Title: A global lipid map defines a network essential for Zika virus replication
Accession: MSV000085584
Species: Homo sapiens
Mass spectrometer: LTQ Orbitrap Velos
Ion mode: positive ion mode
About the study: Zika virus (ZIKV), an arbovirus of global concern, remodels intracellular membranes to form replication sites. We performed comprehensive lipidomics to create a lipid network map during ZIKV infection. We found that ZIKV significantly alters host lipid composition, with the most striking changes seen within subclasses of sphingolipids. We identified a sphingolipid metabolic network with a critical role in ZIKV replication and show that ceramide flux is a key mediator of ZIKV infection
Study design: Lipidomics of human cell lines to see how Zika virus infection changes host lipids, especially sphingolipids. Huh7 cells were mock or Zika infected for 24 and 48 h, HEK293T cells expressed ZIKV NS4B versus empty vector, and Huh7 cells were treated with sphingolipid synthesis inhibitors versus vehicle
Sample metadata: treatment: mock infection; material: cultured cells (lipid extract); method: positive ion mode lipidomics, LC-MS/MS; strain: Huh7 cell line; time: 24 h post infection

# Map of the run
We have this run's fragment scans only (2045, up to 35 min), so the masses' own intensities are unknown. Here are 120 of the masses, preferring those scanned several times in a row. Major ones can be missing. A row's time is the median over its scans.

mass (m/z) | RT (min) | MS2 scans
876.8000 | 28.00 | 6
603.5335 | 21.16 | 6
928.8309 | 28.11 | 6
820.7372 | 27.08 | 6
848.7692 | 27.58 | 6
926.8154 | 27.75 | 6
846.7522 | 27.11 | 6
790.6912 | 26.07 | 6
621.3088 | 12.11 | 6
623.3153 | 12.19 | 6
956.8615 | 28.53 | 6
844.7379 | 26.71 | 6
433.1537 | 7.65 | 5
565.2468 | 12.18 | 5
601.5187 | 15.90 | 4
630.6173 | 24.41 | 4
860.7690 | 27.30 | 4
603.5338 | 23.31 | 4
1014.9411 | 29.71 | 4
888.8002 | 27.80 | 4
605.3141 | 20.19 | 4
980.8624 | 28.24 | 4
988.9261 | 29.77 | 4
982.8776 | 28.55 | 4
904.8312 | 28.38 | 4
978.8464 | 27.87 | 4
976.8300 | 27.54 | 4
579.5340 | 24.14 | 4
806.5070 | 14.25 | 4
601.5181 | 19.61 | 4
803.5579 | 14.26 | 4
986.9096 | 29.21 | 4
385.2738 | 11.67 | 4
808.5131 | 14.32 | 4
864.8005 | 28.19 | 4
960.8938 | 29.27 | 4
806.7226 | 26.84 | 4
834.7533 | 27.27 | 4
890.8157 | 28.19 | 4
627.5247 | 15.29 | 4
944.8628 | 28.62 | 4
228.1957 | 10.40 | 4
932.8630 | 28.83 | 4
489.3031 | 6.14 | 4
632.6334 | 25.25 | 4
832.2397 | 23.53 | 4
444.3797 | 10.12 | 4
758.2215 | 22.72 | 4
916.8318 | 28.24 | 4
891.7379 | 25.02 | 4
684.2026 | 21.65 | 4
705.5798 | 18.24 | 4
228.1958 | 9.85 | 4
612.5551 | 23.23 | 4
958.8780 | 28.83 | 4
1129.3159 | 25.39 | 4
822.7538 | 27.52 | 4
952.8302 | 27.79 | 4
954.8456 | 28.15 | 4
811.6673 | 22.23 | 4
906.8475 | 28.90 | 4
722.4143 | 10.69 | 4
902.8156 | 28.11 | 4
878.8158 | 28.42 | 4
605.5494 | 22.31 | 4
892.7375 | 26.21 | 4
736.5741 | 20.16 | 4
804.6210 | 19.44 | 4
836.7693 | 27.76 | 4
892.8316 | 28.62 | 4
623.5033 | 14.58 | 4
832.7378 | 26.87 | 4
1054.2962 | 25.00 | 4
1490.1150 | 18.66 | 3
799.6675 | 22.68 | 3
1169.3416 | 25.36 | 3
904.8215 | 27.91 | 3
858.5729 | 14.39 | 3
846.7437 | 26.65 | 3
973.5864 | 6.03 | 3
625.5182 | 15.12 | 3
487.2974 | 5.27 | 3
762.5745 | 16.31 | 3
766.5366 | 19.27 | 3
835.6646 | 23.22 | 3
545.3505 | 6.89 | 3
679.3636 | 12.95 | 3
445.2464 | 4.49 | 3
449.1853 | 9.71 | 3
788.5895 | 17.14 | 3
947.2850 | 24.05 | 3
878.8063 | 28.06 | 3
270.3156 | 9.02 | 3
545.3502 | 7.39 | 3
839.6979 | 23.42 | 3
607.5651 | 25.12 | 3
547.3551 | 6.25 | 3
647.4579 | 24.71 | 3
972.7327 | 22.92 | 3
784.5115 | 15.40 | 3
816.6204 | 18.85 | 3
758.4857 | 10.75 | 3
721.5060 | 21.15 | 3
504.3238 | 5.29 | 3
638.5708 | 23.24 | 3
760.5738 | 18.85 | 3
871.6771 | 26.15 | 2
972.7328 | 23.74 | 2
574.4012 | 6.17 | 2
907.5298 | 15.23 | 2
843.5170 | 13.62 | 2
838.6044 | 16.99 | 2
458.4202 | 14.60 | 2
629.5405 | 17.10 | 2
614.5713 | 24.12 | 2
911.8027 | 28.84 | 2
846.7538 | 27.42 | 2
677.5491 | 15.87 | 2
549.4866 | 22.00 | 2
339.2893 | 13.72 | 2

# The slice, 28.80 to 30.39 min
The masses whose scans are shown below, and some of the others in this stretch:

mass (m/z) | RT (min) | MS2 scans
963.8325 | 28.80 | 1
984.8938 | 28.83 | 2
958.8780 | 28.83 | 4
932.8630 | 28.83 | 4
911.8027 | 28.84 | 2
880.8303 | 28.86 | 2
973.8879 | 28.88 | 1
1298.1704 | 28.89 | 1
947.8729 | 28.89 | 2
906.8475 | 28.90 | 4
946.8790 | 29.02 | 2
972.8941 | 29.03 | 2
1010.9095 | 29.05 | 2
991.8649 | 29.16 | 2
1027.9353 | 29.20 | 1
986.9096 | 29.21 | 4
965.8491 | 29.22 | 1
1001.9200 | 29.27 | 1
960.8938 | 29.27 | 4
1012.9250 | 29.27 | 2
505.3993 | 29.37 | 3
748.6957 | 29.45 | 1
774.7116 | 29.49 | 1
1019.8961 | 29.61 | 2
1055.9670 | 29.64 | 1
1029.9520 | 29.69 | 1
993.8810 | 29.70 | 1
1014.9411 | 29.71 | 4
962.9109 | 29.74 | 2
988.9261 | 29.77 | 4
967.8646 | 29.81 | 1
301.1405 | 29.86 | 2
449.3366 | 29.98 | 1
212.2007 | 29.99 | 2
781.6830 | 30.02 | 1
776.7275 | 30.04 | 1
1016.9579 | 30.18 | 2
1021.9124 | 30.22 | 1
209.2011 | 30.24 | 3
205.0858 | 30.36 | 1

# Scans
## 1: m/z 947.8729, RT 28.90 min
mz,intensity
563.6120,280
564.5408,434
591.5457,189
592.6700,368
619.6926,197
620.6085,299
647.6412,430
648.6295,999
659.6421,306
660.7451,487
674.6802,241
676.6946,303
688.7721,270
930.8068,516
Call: Ion formula probably C59H115N2O6+. This ion alone may not settle the call.
Peak formulas, by exact mass: m/z 563.6120 C39H79O+ | m/z 591.5457 C37H71N2O3+ | m/z 648.6295 C42H82NO3+ | m/z 659.6421 C43H83N2O2+ | m/z 674.6802 C45H88NO2+ | m/z 676.6946 C45H90NO2+ | m/z 688.7721 C48H98N+

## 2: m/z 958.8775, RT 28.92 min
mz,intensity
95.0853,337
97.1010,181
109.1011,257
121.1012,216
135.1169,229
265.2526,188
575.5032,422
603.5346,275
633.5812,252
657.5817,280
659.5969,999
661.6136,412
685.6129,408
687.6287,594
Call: [M+NH4]+ of TG 58:3, C61H112O6 (rule-based lipid annotation). Sum composition; the individual chains are not resolved.
Peak formulas, by exact mass: m/z 95.0853 C7H11+ | m/z 97.1010 C7H13+ | m/z 109.1011 C8H13+ | m/z 121.1012 C9H13+ | m/z 135.1169 C10H15+ | m/z 265.2526 C18H33O+ | m/z 575.5032 C37H67O4+ | m/z 603.5346 C39H71O4+ | m/z 633.5812 C41H77O4+ | m/z 657.5817 C43H77O4+ | m/z 659.5969 C43H79O4+ | m/z 661.6136 C43H81O4+ | m/z 685.6129 C45H81O4+ | m/z 687.6287 C45H83O4+

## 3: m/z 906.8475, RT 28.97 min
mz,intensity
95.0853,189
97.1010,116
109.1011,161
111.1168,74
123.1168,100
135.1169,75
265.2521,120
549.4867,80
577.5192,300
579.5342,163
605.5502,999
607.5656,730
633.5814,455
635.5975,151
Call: Level 3: TG 54:1 | C57H108O6 | [M+NH4]+.
Peak formulas, by exact mass: m/z 95.0853 C7H11+ | m/z 97.1010 C7H13+ | m/z 109.1011 C8H13+ | m/z 111.1168 C8H15+ | m/z 123.1168 C9H15+ | m/z 135.1169 C10H15+ | m/z 265.2521 C18H33O+ | m/z 549.4867 C35H65O4+ | m/z 577.5192 C37H69O4+ | m/z 579.5342 C37H71O4+ | m/z 605.5502 C39H73O4+ | m/z 607.5656 C39H75O4+ | m/z 633.5814 C41H77O4+ | m/z 635.5975 C41H79O4+

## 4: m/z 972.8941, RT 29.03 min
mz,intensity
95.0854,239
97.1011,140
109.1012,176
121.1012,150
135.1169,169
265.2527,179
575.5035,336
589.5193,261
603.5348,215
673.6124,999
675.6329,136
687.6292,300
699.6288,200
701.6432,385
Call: triacylglycerol; TG 59:3; C62H114O6; [M+NH4]+. Only the total of carbons and double bonds is known.
Peak formulas, by exact mass: m/z 95.0854 C7H11+ | m/z 97.1011 C7H13+ | m/z 109.1012 C8H13+ | m/z 121.1012 C9H13+ | m/z 135.1169 C10H15+ | m/z 265.2527 C18H33O+ | m/z 575.5035 C37H67O4+ | m/z 589.5193 C38H69O4+ | m/z 603.5348 C39H71O4+ | m/z 673.6124 C44H81O4+ | m/z 687.6292 C45H83O4+ | m/z 699.6288 C46H83O4+ | m/z 701.6432 C46H85O4+

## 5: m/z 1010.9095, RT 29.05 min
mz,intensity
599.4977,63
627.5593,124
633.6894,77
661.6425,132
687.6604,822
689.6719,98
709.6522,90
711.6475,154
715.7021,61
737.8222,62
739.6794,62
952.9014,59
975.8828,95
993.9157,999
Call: Ion formula probably C65H120NO6+.

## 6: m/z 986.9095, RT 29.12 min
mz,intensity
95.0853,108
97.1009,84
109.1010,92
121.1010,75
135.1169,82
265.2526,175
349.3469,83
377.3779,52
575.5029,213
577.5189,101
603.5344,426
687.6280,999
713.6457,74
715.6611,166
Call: [M+NH4]+ of TG 60:3, C63H116O6 (rule-based lipid annotation). Sum composition; the individual chains are not resolved.
Peak formulas, by exact mass: m/z 95.0853 C7H11+ | m/z 97.1009 C7H13+ | m/z 109.1010 C8H13+ | m/z 121.1010 C9H13+ | m/z 135.1169 C10H15+ | m/z 265.2526 C18H33O+ | m/z 349.3469 C24H45O+ | m/z 377.3779 C26H49O+ | m/z 575.5029 C37H67O4+ | m/z 577.5189 C37H69O4+ | m/z 603.5344 C39H71O4+ | m/z 687.6280 C45H83O4+ | m/z 713.6457 C47H85O4+ | m/z 715.6611 C47H87O4+

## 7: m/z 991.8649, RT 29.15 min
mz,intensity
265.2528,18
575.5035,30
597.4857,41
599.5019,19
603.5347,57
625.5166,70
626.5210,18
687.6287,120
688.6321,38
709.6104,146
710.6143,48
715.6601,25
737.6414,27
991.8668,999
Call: Appears at about the same time as scan 6, and the two masses fit one molecule, C63H116O6, as [M+NH4]+ there and [M+Na]+ here. That would make the ion C63H116NaO6+.
Peak formulas, by exact mass: m/z 265.2528 C18H33O+ | m/z 991.8668 C63H116NaO6+ precursor

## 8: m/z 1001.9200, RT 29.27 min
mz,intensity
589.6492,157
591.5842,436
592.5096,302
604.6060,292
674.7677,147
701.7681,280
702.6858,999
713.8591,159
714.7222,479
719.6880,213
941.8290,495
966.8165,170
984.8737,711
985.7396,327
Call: Ion formula probably C63H121N2O6+. This ion alone may not settle the call.

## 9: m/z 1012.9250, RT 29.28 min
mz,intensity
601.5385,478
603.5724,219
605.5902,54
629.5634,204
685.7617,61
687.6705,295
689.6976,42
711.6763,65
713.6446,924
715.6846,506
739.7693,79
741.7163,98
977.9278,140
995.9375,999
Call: Ion formula C65H122NO6+; adduct and structure open.
Peak formulas, by exact mass: m/z 601.5385 C36H73O6+ | m/z 603.5724 C40H75O3+ | m/z 685.7617 C49H97+ | m/z 689.6976 C50H89+ | m/z 713.6446 C47H85O4+ | m/z 715.6846 C47H89NO3+• | m/z 739.7693 C52H99O+

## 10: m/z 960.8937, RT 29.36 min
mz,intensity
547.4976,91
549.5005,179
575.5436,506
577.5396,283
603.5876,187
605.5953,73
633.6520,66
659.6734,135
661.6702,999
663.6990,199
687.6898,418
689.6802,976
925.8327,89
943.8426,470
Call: Ion formula C61H118NO6+; adduct and structure open.
Peak formulas, by exact mass: m/z 633.6520 C43H85O2+ | m/z 663.6990 C45H91O2+ | m/z 689.6802 C46H89O3+

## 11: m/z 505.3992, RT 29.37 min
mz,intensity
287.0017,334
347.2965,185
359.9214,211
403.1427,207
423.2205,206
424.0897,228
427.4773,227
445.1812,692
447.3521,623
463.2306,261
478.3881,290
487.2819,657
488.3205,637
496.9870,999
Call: Ion formula probably C30H53N2O4+. This scan alone may not settle the call. Some main peaks are unassigned, so the spectrum may be mixed.

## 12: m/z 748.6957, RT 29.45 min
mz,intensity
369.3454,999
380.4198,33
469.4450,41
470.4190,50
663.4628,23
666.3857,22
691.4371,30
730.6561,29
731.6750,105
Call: Ion formula probably C51H90NO2+. Some main peaks are unassigned, so the spectrum may be mixed.

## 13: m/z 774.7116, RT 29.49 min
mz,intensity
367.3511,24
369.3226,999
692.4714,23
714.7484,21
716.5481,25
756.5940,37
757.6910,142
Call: Ion formula probably C53H92NO2+. This scan alone may not settle the call. Some main peaks are unassigned, so the spectrum may be mixed.

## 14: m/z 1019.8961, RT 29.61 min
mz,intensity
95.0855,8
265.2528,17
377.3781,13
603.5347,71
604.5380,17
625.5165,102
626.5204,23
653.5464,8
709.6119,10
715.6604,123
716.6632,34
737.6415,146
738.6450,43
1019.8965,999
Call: Likely formula C65H120O6 ([M+Na]+, ion C65H120NaO6+).
Peak formulas, by exact mass: m/z 95.0855 C7H11+ | m/z 265.2528 C18H33O+ | m/z 377.3781 C26H49O+ | m/z 653.5464 C41H74NaO4+ | m/z 1019.8965 C65H120NaO6+ precursor

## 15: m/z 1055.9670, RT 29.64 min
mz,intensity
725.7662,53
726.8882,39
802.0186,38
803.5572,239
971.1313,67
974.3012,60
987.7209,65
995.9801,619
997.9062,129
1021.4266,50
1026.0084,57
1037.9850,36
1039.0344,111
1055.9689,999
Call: Ion formula probably C67H127N2O6+. This ion alone may not settle the call.
Peak formulas, by exact mass: m/z 725.7662 C50H97N2+ | m/z 997.9062 C64H119NO6+• | m/z 1055.9689 C67H127N2O6+ precursor

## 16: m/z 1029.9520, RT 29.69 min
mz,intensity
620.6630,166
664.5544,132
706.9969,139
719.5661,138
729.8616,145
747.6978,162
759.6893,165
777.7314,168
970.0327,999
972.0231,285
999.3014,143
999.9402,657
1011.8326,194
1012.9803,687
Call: Ion formula C65H125N2O6+; adduct and structure open. This ion alone may not settle the call.

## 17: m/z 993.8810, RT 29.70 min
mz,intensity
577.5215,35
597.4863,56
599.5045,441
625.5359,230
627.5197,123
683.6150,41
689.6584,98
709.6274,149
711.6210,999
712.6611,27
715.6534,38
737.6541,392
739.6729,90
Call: Ion formula C63H118NaO6+; adduct and structure open. This scan alone may not settle the call.

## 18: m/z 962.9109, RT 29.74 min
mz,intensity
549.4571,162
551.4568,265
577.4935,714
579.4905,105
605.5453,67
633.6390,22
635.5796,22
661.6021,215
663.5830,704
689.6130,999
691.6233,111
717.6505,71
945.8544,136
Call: Ion formula probably C61H120NO6+. This scan alone may not settle the call. Some main peaks are unassigned, so the spectrum may be mixed.

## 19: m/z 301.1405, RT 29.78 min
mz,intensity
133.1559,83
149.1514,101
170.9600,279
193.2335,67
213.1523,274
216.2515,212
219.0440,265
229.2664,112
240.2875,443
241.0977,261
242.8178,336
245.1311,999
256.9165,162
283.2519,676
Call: Ion formula probably C16H22NaO4+. This scan alone may not settle the call.

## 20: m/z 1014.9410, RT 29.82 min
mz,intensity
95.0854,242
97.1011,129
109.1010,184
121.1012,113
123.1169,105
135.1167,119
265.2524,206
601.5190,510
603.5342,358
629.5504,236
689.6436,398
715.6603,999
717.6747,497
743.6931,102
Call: Lipid: TG 62:3 (C65H120O6, [M+NH4]+).
Peak formulas, by exact mass: m/z 95.0854 C7H11+ | m/z 97.1011 C7H13+ | m/z 109.1010 C8H13+ | m/z 121.1012 C9H13+ | m/z 123.1169 C9H15+ | m/z 135.1167 C10H15+ | m/z 265.2524 C18H33O+ | m/z 601.5190 C39H69O4+ | m/z 603.5342 C39H71O4+ | m/z 629.5504 C41H73O4+ | m/z 689.6436 C45H85O4+ | m/z 715.6603 C47H87O4+ | m/z 717.6747 C47H89O4+ | m/z 743.6931 C49H91O4+

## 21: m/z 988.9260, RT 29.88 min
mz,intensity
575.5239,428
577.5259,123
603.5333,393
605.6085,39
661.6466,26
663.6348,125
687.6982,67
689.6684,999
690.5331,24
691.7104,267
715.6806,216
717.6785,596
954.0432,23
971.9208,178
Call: Ion formula C63H122NO6+; adduct and structure open. Likely class: Glycerolipids.
Peak formulas, by exact mass: m/z 575.5239 C34H71O6+ | m/z 603.5333 C39H71O4+ | m/z 687.6982 C47H91O2+ | m/z 715.6806 C44H91O6+ | m/z 717.6785 C47H89O4+ | m/z 971.9208 C63H121NO5+•

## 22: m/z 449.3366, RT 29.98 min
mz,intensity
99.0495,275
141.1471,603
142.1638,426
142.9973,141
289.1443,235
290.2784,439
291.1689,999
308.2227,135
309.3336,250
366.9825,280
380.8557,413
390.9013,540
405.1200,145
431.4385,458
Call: Ion formula probably C26H45N2O4+. Some main peaks are unassigned, so the spectrum may be mixed.

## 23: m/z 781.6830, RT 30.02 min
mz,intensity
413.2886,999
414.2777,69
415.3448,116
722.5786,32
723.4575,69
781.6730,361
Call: Ion formula probably C53H90NaO2+. This ion alone may not settle the call. Some main peaks are unassigned, so the spectrum may be mixed.

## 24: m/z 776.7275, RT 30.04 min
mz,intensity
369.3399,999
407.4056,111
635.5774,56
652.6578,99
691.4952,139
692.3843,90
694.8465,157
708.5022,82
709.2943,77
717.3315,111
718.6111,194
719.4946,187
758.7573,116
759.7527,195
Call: Ion formula probably C53H94NO2+. This scan alone may not settle the call.

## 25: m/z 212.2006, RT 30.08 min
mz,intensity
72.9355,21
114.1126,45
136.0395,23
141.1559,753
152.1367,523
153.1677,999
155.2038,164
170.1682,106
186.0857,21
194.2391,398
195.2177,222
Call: Ion formula probably C13H26NO+. Some main peaks are unassigned, so the spectrum may be mixed.

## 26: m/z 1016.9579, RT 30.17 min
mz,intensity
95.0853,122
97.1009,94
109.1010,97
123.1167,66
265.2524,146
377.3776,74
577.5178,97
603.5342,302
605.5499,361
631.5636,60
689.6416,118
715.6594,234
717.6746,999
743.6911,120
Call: Level 3: TG 62:2 | C65H122O6 | [M+NH4]+.
Peak formulas, by exact mass: m/z 95.0853 C7H11+ | m/z 97.1009 C7H13+ | m/z 109.1010 C8H13+ | m/z 123.1167 C9H15+ | m/z 265.2524 C18H33O+ | m/z 377.3776 C26H49O+ | m/z 577.5178 C37H69O4+ | m/z 603.5342 C39H71O4+ | m/z 605.5499 C39H73O4+ | m/z 631.5636 C41H75O4+ | m/z 689.6416 C45H85O4+ | m/z 715.6594 C47H87O4+ | m/z 717.6746 C47H89O4+ | m/z 743.6911 C49H91O4+

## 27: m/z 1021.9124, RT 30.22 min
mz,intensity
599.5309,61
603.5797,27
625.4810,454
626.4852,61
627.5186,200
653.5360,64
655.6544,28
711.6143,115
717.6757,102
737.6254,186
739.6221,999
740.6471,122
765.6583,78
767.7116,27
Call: Appears at about the same time as scan 26, and together they fit one molecule, C65H122O6, as [M+NH4]+ there and [M+Na]+ here. That would make the ion C65H122NaO6+.
Peak formulas, by exact mass: m/z 625.4810 C38H66NaO5+ | m/z 739.6221 C46H84NaO5+

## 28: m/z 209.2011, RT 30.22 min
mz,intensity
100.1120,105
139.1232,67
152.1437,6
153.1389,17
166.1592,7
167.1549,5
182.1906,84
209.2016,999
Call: Likely formula C13H24N2 ([M+H]+, ion C13H25N2+).
Peak formulas, by exact mass: m/z 100.1120 C6H14N+ | m/z 139.1232 C8H15N2+ | m/z 152.1437 C10H18N+ | m/z 153.1389 C9H17N2+ | m/z 166.1592 C11H20N+ | m/z 167.1549 C10H19N2+ | m/z 182.1906 C12H24N+ | m/z 209.2016 C13H25N2+ precursor

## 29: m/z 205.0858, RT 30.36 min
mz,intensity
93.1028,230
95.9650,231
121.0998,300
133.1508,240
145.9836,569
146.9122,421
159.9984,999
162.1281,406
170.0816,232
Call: Ion formula probably C12H13O3+. This scan alone may not settle the call.

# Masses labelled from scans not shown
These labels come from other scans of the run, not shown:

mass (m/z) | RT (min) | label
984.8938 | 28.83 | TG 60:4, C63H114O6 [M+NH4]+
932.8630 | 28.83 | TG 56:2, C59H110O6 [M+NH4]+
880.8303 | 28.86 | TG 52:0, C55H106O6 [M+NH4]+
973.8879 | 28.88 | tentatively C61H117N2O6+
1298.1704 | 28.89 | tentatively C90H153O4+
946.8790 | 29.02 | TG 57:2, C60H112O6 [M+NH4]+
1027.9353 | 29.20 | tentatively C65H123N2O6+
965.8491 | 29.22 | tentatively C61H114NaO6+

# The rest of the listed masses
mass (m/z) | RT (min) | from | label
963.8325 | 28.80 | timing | probably [M+Na]+ of the molecule that gives 958.8780 (TG 58:3)
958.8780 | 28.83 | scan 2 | TG 58:3, C61H112O6 [M+NH4]+
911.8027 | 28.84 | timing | probably [M+Na]+ of the molecule that gives 906.8475 (TG 54:1)
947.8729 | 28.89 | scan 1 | tentatively C59H115N2O6+
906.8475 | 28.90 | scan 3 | TG 54:1, C57H108O6 [M+NH4]+
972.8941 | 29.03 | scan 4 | TG 59:3, C62H114O6 [M+NH4]+
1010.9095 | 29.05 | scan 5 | tentatively C65H120NO6+
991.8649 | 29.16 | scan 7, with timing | probably [M+Na]+ of the molecule that gives 986.9096 (TG 60:3)
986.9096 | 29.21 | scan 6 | TG 60:3, C63H116O6 [M+NH4]+
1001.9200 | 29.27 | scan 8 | tentatively C63H121N2O6+
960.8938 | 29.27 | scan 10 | C61H118NO6+
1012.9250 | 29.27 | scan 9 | C65H122NO6+
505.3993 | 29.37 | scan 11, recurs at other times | tentatively C30H53N2O4+ (the spectrum may be mixed) (perhaps background, or a peak's tail)
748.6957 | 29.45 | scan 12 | tentatively C51H90NO2+ (the spectrum may be mixed)
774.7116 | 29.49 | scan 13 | tentatively C53H92NO2+ (the spectrum may be mixed)
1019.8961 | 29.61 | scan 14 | probably C65H120O6 [M+Na]+
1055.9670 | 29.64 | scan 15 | tentatively C67H127N2O6+
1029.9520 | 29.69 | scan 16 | probably C65H125N2O6+
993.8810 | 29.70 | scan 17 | probably C63H118NaO6+
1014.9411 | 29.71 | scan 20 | TG 62:3, C65H120O6 [M+NH4]+
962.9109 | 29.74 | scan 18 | tentatively C61H120NO6+ (the spectrum may be mixed)
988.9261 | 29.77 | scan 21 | C63H122NO6+
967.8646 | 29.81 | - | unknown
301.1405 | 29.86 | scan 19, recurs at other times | tentatively C16H22NaO4+ (perhaps background, or a peak's tail)
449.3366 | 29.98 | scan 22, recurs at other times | tentatively C26H45N2O4+ (the spectrum may be mixed) (perhaps background, or a peak's tail)
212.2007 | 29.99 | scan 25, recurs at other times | tentatively C13H26NO+ (the spectrum may be mixed) (perhaps background, or a peak's tail)
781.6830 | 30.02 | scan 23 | tentatively C53H90NaO2+ (the spectrum may be mixed)
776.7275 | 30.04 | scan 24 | tentatively C53H94NO2+
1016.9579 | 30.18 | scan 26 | TG 62:2, C65H122O6 [M+NH4]+
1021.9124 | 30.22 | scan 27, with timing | probably [M+Na]+ of the molecule that gives 1016.9579 (TG 62:2)
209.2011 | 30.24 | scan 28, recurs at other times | probably C13H24N2 [M+H]+ (perhaps background, or a peak's tail)
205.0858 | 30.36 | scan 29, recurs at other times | tentatively C12H13O3+ (perhaps background, or a peak's tail)

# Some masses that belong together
- At 28.83 min, 2 masses probably come from one molecule, TG 58:3 (C61H112O6): 958.8780 [M+NH4]+ and 963.8325 [M+Na]+.
- At 28.90 min, 2 masses probably come from one molecule, TG 54:1 (C57H108O6): 906.8475 [M+NH4]+ and 911.8027 [M+Na]+.
- At 29.21 min, 2 masses probably come from one molecule, TG 60:3 (C63H116O6): 986.9096 [M+NH4]+ and 991.8649 [M+Na]+.
- At 30.18 min, 2 masses probably come from one molecule, TG 62:2 (C65H122O6): 1016.9579 [M+NH4]+ and 1021.9124 [M+Na]+.